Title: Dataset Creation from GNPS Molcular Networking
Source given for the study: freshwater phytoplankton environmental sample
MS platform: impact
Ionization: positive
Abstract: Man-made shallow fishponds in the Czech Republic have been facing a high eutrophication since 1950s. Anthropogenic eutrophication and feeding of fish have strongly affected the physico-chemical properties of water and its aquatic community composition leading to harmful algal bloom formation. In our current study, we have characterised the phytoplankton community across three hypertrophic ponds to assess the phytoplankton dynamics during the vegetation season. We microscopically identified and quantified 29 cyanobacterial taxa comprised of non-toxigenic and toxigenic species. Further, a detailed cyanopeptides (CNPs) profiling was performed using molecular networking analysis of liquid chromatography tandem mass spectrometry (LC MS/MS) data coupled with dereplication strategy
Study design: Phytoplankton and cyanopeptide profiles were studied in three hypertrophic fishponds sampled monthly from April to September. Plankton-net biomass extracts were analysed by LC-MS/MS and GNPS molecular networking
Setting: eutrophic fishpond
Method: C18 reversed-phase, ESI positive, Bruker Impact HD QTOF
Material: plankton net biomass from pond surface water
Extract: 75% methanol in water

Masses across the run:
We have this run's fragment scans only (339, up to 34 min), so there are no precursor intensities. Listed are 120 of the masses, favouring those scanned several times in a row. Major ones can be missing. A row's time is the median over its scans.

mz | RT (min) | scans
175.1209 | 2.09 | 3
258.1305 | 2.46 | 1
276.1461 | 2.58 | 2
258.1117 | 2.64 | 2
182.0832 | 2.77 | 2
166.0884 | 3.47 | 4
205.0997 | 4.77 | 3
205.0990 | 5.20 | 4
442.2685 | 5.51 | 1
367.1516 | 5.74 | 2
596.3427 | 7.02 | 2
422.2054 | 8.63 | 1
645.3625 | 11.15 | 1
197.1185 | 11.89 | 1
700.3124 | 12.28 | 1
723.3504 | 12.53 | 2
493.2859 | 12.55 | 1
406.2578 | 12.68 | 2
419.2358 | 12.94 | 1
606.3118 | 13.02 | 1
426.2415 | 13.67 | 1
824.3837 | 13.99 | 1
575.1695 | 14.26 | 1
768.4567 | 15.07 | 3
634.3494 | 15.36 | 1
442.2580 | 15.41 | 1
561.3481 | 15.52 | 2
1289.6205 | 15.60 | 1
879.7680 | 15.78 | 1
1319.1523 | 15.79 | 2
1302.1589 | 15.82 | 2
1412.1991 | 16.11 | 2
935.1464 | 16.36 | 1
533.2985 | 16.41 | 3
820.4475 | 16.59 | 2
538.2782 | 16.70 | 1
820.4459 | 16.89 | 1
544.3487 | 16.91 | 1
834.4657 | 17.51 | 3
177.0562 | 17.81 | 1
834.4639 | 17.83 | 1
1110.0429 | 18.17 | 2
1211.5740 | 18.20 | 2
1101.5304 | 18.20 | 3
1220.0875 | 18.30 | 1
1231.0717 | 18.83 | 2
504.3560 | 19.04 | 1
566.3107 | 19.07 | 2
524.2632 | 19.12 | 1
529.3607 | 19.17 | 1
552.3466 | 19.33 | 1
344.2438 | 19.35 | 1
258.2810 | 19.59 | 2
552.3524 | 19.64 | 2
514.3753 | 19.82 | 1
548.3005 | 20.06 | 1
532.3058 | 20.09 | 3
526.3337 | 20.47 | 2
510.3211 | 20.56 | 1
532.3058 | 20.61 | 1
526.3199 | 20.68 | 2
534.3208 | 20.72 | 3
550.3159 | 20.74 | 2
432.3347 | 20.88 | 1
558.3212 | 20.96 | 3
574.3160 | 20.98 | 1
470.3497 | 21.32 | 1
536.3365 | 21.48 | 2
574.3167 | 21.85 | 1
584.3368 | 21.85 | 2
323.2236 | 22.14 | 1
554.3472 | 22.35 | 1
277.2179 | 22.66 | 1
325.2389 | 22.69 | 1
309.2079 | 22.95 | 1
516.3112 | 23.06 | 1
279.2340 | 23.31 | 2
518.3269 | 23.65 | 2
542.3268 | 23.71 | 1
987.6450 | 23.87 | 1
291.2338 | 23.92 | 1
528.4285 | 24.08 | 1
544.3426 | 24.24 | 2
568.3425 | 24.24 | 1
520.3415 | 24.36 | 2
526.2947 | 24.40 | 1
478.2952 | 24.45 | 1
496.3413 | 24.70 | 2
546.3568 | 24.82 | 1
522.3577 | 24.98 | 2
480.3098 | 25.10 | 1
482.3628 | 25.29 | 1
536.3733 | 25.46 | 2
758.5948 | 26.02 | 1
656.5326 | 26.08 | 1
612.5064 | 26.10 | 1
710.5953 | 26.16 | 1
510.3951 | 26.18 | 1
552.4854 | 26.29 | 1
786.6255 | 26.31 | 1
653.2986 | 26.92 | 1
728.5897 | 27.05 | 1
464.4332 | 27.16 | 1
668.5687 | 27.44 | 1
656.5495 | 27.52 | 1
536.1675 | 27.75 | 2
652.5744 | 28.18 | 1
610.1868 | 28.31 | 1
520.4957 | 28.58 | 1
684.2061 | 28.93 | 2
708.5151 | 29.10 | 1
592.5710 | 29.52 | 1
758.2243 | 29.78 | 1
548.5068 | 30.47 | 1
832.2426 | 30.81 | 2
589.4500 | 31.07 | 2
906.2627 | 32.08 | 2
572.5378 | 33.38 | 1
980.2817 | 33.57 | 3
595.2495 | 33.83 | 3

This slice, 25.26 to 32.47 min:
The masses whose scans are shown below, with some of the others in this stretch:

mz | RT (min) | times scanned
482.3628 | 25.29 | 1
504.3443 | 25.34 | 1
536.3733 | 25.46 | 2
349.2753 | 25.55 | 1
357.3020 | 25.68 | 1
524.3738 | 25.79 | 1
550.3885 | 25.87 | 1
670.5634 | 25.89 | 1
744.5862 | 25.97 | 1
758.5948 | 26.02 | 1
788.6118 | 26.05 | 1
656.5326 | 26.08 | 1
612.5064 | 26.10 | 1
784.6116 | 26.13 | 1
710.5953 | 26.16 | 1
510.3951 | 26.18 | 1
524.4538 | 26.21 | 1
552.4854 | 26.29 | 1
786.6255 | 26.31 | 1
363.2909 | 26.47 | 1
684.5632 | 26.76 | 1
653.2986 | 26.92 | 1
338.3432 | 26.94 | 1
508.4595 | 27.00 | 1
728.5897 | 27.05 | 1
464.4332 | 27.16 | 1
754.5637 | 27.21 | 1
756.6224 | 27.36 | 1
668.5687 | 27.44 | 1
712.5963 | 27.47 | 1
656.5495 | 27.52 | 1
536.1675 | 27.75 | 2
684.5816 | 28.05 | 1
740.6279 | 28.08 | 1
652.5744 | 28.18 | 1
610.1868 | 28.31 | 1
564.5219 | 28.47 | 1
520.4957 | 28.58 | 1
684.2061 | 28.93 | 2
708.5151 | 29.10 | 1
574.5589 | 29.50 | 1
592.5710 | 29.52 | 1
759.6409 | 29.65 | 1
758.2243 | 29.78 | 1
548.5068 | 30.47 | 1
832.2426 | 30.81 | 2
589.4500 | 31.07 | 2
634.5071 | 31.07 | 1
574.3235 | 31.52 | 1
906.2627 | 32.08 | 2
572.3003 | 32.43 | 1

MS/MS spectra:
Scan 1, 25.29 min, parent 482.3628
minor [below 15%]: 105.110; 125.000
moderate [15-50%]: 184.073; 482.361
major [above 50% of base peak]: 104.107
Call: Likely the lipid LPC O-16:0 (C24H52NO6P, [M+H]+).
Annotated peaks:
482.361: precursor
125.000: C2H6O4P+
104.107: C5H14NO+

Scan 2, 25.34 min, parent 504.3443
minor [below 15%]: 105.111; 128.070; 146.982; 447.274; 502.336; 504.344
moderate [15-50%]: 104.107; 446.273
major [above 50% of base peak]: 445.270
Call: Appears at about the same time as scan 1, and the two masses fit one molecule, C24H52NO6P, as [M+H]+ there and [M+Na]+ here. Tentatively the lipid LPC O-16:0 (C24H52NO6P, [M+Na]+).
Annotated peaks:
504.344: precursor
445.270: C21H43NaO6P+ (loss of C3H9N)
128.070: C6H10NO2+
104.107: C5H14NO+

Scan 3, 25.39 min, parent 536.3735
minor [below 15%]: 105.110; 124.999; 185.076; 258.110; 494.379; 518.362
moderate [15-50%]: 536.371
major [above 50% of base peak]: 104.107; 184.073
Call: lysophosphatidylcholine; LPC 19:1; C27H54NO7P; [M+H]+.
Annotated peaks:
536.371: precursor
518.362: C27H53NO6P+ (loss of H2O)
104.107: C5H14NO+

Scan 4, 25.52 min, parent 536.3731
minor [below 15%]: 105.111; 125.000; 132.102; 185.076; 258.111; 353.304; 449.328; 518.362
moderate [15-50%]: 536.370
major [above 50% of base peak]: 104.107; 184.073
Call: Fragments are those of a lysophosphatidylcholine. Mass fits LPC 19:1, C27H54NO7P, as [M+H]+. Double-bond position and branching are not determined.
Annotated peaks:
536.370: precursor
518.362: C27H53NO6P+ (loss of H2O)
132.102: C6H14NO2+
104.107: C5H14NO+

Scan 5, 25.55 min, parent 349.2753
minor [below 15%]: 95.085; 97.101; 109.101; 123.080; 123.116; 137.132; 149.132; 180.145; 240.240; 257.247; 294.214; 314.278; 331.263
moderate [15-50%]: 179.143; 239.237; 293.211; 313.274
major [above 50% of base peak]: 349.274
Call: Ion formula C22H37O3+; adduct and structure open.
Annotated peaks:
349.274: precursor
331.263: C22H35O2+ (loss of H2O)
293.211: C18H29O3+ (loss of C4H8)
257.247: C16H33O2+ (loss of C6H4O)
239.237: C16H31O+
179.143: C12H19O+
149.132: C11H17+
137.132: C10H17+
123.116: C9H15+
123.080: C8H11O+
109.101: C8H13+
97.101: C7H13+
95.085: C7H11+

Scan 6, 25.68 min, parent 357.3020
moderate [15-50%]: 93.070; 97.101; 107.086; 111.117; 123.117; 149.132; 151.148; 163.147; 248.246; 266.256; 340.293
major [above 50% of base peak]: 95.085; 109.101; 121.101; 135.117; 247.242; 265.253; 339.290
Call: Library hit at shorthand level: MG 18:1 | C21H40O4 | [M+H]+. (monoacylglycerol).
Annotated peaks:
339.290: C21H39O3+ (loss of H2O)
265.253: C18H33O+ (loss of C3H8O3)
247.242: C18H31+
163.147: C12H19+
151.148: C11H19+
149.132: C11H17+
135.117: C10H15+
123.117: C9H15+
121.101: C9H13+
111.117: C8H15+
109.101: C8H13+
107.086: C8H11+
97.101: C7H13+
95.085: C7H11+
93.070: C7H9+

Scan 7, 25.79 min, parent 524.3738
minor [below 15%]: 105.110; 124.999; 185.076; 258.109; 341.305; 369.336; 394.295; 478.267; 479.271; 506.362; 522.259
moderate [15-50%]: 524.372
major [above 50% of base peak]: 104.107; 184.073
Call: Level 3: LPC 18:0 | C26H54NO7P | [M+H]+.
Annotated peaks:
524.372: precursor
506.362: C26H53NO6P+ (loss of H2O)
369.336: C23H45O3+
104.107: C5H14NO+

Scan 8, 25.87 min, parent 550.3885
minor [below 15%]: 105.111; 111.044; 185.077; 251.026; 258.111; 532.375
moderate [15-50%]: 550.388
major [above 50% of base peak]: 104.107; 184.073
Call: Fragments are those of a lysophosphatidylcholine. Mass fits LPC 20:1, C28H56NO7P, as [M+H]+.
Annotated peaks:
550.388: precursor
532.375: C28H55NO6P+ (loss of H2O)
111.044: C6H7O2+
104.107: C5H14NO+

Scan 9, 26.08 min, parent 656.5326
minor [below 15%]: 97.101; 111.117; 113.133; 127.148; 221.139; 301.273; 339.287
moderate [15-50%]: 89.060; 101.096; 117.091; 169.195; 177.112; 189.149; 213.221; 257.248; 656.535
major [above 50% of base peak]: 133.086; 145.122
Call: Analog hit: Polidocanol | CCCCCCCCCCCCOCCOCCOCCOCCOCCOCCOCCOCCOCCO | [M+NH4]+ | delta +56.0626 | +C4H8. Likely C34H70O10, observed as [M+NH4]+. Likely change: C4H8 more (longer chain). Treat the relationship as a lead only.
Annotated peaks:
656.535: precursor
301.273: C18H37O3+
257.248: C16H33O2+
213.221: C14H29O+
189.149: C10H21O3+
169.195: C12H25+
145.122: C8H17O2+
127.148: C9H19+
117.091: C6H13O2+
113.133: C8H17+
111.117: C8H15+
101.096: C6H13O+
97.101: C7H13+

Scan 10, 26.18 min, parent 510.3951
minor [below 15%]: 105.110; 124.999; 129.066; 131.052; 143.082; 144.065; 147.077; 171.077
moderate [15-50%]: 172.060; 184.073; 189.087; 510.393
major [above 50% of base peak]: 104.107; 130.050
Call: Ion formula C26H57NO6P+; adduct and structure open. Class: Glycerophospholipids.
Annotated peaks:
510.393: precursor
171.077: C5H16O4P+
130.050: C5H8NO3+
124.999: C2H6O4P+
104.107: C5H14NO+

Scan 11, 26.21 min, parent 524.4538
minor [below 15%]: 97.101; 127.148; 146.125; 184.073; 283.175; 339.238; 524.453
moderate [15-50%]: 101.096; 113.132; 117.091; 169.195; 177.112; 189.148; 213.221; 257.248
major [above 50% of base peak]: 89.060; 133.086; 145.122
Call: [M+NH4]+ of C28H58O7; a weak lead is CCCCCCCCCCCCOCCOCCOCCOCCOCCOCCOCCCC or something close to it. Class: Organooxygen compounds.
Annotated peaks:
524.453: precursor
339.238: C16H35O7+
283.175: C12H27O7+
257.248: C16H33O2+
213.221: C14H29O+
189.148: C10H21O3+
169.195: C12H25+
145.122: C8H17O2+
127.148: C9H19+
117.091: C6H13O2+
113.132: C8H17+
101.096: C6H13O+
97.101: C7H13+

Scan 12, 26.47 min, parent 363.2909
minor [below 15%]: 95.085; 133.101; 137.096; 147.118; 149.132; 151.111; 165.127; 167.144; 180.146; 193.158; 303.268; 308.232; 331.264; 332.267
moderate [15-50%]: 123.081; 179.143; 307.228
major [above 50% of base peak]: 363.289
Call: [M+H]+ of C23H38O3; a weak lead is methyl 11-(3,4-dimethyl-5-pentylfuran-2-yl)undec-10-enoate, CCCCCc1oc(C=CCCCCCCCCC(=O)OC)c(C)c1C or something close to it.
Annotated peaks:
363.289: precursor
331.264: C22H35O2+ (loss of CH4O)
307.228: C19H31O3+ (loss of C4H8)
303.268: C21H35O+ (loss of C2H4O2)
193.158: C13H21O+
179.143: C12H19O+
167.144: C11H19O+
165.127: C11H17O+
151.111: C10H15O+
149.132: C11H17+
147.118: C11H15+
137.096: C9H13O+
133.101: C10H13+
123.081: C8H11O+
95.085: C7H11+

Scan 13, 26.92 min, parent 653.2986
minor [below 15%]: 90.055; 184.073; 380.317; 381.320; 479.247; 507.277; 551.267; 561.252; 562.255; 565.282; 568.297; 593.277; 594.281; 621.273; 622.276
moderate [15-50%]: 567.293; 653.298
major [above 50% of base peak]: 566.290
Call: Likely formula C37H40N4O7 ([M+H]+, ion C37H41N4O7+). Class: Tetrapyrroles and derivatives.
Chance of each structure for C37H40N4O7 [M+H]+:
C=Cc1c(C)c2cc3nc(c4c5nc(cc6[nH]c(cc1[nH]2)c(C)c6CC)C(C)=C5C(=O)OC4(OC)C(=O)OC)C(CCC(=O)OC)C3C: 0.15
C=Cc1c(C)c2cc3nc(c(C(=O)C(=O)OC)c4nc(cc5[nH]c(cc1[nH]2)c(C)c5CC)C(C)=C4C(=O)OC)C(CCC(=O)OC)C3C (in silico): 0.05
something else: 0.80
Annotated peaks:
653.298: precursor
621.273: C36H37N4O6+ (loss of CH4O)
593.277: C35H37N4O5+ (loss of C2H4O2)
565.282: C34H37N4O4+ (loss of C3H4O3)
561.252: C34H33N4O4+ (loss of C3H8O3)

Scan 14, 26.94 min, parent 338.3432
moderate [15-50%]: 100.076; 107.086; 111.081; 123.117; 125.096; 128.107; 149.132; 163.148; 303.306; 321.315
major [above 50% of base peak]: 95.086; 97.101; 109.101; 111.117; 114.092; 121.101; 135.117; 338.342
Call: C22H43NO, seen as [M+H]+: FA 22:1 amide. Compound class: fatty acid amide.
Annotated peaks:
338.342: precursor
321.315: C22H41O+ (loss of NH3)
303.306: C22H39+ (loss of H2O + NH3)
163.148: C12H19+
149.132: C11H17+
135.117: C10H15+
128.107: C7H14NO+
125.096: C8H13O+
123.117: C9H15+
121.101: C9H13+
114.092: C6H12NO+
111.117: C8H15+
109.101: C8H13+
107.086: C8H11+
100.076: C5H10NO+
97.101: C7H13+
95.086: C7H11+

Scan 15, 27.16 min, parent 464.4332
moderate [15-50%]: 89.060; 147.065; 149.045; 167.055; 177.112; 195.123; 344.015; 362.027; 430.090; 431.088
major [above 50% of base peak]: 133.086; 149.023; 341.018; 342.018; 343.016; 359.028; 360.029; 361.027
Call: Tentative composition C26H58NO5+. Much of the strong signal is not assigned to this ion.

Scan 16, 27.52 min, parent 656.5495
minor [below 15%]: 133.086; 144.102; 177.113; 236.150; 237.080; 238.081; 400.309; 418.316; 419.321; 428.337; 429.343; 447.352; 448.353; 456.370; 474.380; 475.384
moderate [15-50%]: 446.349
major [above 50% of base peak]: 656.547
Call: Fragments are those of a DGTS or DGTA betaine lipid. Mass fits DGTS 28:0, C38H73NO7, as [M+H]+. Only the total of carbons and double bonds is known.
Annotated peaks:
656.547: precursor
474.380: C26H52NO6+
446.349: C24H48NO6+
428.337: C24H46NO5+
418.316: C22H44NO6+
236.150: C10H22NO5+

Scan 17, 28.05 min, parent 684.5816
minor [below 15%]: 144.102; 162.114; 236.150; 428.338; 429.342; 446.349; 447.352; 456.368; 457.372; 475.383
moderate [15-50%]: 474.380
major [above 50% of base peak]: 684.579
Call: Fragments are those of a DGTS or DGTA betaine lipid. Mass fits DGTS 30:0, C40H77NO7, as [M+H]+.
Annotated peaks:
684.579: precursor
474.380: C26H52NO6+
456.368: C26H50NO5+
446.349: C24H48NO6+
428.338: C24H46NO5+
236.150: C10H22NO5+
144.102: C7H14NO2+

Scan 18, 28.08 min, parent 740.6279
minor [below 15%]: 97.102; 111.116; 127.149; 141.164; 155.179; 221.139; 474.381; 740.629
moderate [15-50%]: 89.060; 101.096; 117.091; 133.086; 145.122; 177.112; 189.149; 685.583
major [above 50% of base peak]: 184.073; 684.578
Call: Fragments with one fitting formula: 127.149 C9H19+, 111.116 C8H15+, 97.102 C7H13+, 89.060 C4H9O2+.

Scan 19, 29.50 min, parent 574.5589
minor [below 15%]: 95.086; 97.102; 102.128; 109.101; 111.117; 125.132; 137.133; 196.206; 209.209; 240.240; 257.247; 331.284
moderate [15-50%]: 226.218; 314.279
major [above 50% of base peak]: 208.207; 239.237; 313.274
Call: Ion formula C38H72NO2+; adduct and structure open. This ion alone may not settle the call.
Annotated peaks:
257.247: C16H33O2+
239.237: C16H31O+
226.218: C14H28NO+
208.207: C14H26N+
196.206: C13H26N+
137.133: C10H17+
125.132: C9H17+
111.117: C8H15+
109.101: C8H13+
102.128: C6H16N+
97.102: C7H13+
95.086: C7H11+

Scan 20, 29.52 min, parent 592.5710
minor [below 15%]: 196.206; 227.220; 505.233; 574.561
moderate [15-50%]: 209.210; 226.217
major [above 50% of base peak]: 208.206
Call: Tentatively the lipid Cer 38:2;O2 (C38H73NO3, [M+H]+).
Annotated peaks:
226.217: C14H28NO+
208.206: C14H26N+
196.206: C13H26N+

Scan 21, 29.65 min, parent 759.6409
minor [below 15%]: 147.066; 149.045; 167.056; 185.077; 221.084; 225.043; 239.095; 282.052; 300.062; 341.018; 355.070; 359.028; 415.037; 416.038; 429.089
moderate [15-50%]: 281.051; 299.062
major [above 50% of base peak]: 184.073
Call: sphingomyelin; SM 38:1;O2; C43H87N2O6P; [M+H]+.

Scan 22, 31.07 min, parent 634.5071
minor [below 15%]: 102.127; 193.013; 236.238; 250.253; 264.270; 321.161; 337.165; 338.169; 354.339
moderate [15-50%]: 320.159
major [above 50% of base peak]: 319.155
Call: Likely formula C38H64O6 ([M+NH4]+, ion C38H68NO6+). Class: Benzene and substituted derivatives.
Chance of each structure for C38H64O6 [M+NH4]+:
CCCCCCCCCCOC(=O)c1ccc(C(=O)OCCCCCCCCC)cc1C(=O)OCCCCCCCCCC (in silico): 0.06
CC(C)CCCCCCCOC(=O)c1ccc(C(=O)OCCCCCCCC(C)C)c(C(=O)OCCCCCCC(C)C)c1 (in silico): 0.04
something else: 0.90
Annotated peaks:
354.339: C22H44NO2+
337.165: C18H25O6+
319.155: C18H23O5+
250.253: C17H32N+
193.013: C9H5O5+

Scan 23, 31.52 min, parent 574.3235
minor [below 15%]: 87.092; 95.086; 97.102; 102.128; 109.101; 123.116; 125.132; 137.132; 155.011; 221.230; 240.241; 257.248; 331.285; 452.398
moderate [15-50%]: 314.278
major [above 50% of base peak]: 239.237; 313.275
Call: Tentatively the lipid SQMG 16:0 (C25H48O11S, [M+NH4]+).
Annotated peaks:
331.285: C19H39O4+
313.275: C19H37O3+
257.248: C16H33O2+
239.237: C16H31O+
123.116: C9H15+
109.101: C8H13+
95.086: C7H11+

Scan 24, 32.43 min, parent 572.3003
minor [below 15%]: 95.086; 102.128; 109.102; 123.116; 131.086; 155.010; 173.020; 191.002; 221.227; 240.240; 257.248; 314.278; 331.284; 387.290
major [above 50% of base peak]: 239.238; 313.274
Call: Fragments with one fitting formula: 109.102 C8H13+, 102.128 C6H16N+, 95.086 C7H11+.

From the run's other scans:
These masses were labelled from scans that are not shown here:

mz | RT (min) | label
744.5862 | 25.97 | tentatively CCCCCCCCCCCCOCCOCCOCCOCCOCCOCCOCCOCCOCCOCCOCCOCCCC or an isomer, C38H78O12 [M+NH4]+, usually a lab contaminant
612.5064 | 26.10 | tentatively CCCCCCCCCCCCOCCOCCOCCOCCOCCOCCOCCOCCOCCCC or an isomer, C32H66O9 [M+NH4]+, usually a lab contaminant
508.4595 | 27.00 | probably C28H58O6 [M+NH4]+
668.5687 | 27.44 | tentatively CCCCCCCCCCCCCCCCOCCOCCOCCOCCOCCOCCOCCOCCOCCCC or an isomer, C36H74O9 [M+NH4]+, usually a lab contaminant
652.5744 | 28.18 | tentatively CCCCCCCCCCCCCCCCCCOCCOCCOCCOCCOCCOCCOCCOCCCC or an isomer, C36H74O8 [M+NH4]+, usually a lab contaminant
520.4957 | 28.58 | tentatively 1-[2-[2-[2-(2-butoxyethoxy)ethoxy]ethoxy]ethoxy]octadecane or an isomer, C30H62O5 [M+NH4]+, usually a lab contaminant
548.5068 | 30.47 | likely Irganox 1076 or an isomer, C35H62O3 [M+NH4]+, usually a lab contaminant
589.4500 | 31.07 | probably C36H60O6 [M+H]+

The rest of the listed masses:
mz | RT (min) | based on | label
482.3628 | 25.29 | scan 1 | likely LPC O-16:0, C24H52NO6P [M+H]+
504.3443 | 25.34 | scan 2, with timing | probably [M+Na]+ of the molecule that gives 482.3628 (likely LPC O-16:0)
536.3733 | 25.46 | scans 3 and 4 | LPC 19:1, C27H54NO7P [M+H]+
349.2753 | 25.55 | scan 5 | C22H37O3+
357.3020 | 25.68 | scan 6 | putatively MG 18:1, C21H40O4 [M+H]+
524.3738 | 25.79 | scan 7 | LPC 18:0, C26H54NO7P [M+H]+
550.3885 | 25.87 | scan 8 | LPC 20:1, C28H56NO7P [M+H]+
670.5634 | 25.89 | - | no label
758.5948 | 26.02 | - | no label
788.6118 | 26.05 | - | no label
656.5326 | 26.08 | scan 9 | probably C34H70O10 [M+NH4]+
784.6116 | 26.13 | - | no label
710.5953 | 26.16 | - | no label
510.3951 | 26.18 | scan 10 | C26H57NO6P+
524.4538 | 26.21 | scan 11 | tentatively CCCCCCCCCCCCOCCOCCOCCOCCOCCOCCOCCCC or an isomer, C28H58O7 [M+NH4]+, usually a lab contaminant
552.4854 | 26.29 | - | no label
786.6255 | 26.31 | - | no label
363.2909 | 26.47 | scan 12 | tentatively methyl 11-(3,4-dimethyl-5-pentylfuran-2-yl)undec-10-enoate or an isomer, C23H38O3 [M+H]+
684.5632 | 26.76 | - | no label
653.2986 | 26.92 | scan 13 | probably C37H40N4O7 [M+H]+
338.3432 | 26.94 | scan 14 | putatively FA 22:1 amide, C22H43NO [M+H]+, usually a lab contaminant
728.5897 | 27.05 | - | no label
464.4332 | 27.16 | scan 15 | tentatively C26H58NO5+ (the spectrum may be mixed)
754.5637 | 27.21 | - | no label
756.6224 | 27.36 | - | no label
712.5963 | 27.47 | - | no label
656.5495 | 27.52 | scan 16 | DGTS 28:0, C38H73NO7 [M+H]+
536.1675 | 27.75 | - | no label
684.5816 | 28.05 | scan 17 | DGTS 30:0, C40H77NO7 [M+H]+
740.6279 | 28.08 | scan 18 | no label
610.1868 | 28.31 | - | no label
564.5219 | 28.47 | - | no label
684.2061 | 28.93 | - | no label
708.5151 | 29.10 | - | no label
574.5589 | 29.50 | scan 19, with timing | probably [M+H-H2O]+ of the molecule that gives 592.5710 (tentatively Cer 38:2;O2)
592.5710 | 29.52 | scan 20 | tentatively Cer 38:2;O2, C38H73NO3 [M+H]+
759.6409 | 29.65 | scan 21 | SM 38:1;O2, C43H87N2O6P [M+H]+
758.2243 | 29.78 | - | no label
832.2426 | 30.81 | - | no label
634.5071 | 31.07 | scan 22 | probably C38H64O6 [M+NH4]+
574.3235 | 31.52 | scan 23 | tentatively SQMG 16:0, C25H48O11S [M+NH4]+
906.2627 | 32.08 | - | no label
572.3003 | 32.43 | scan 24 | no label

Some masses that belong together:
- At 25.29 min, 2 masses probably come from one molecule, likely LPC O-16:0 (C24H52NO6P): 482.3628 [M+H]+ and 504.3443 [M+Na]+.
- At 29.52 min, 2 masses probably come from one molecule, tentatively Cer 38:2;O2 (C38H73NO3): 592.5710 [M+H]+ and 574.5589 [M+H-H2O]+.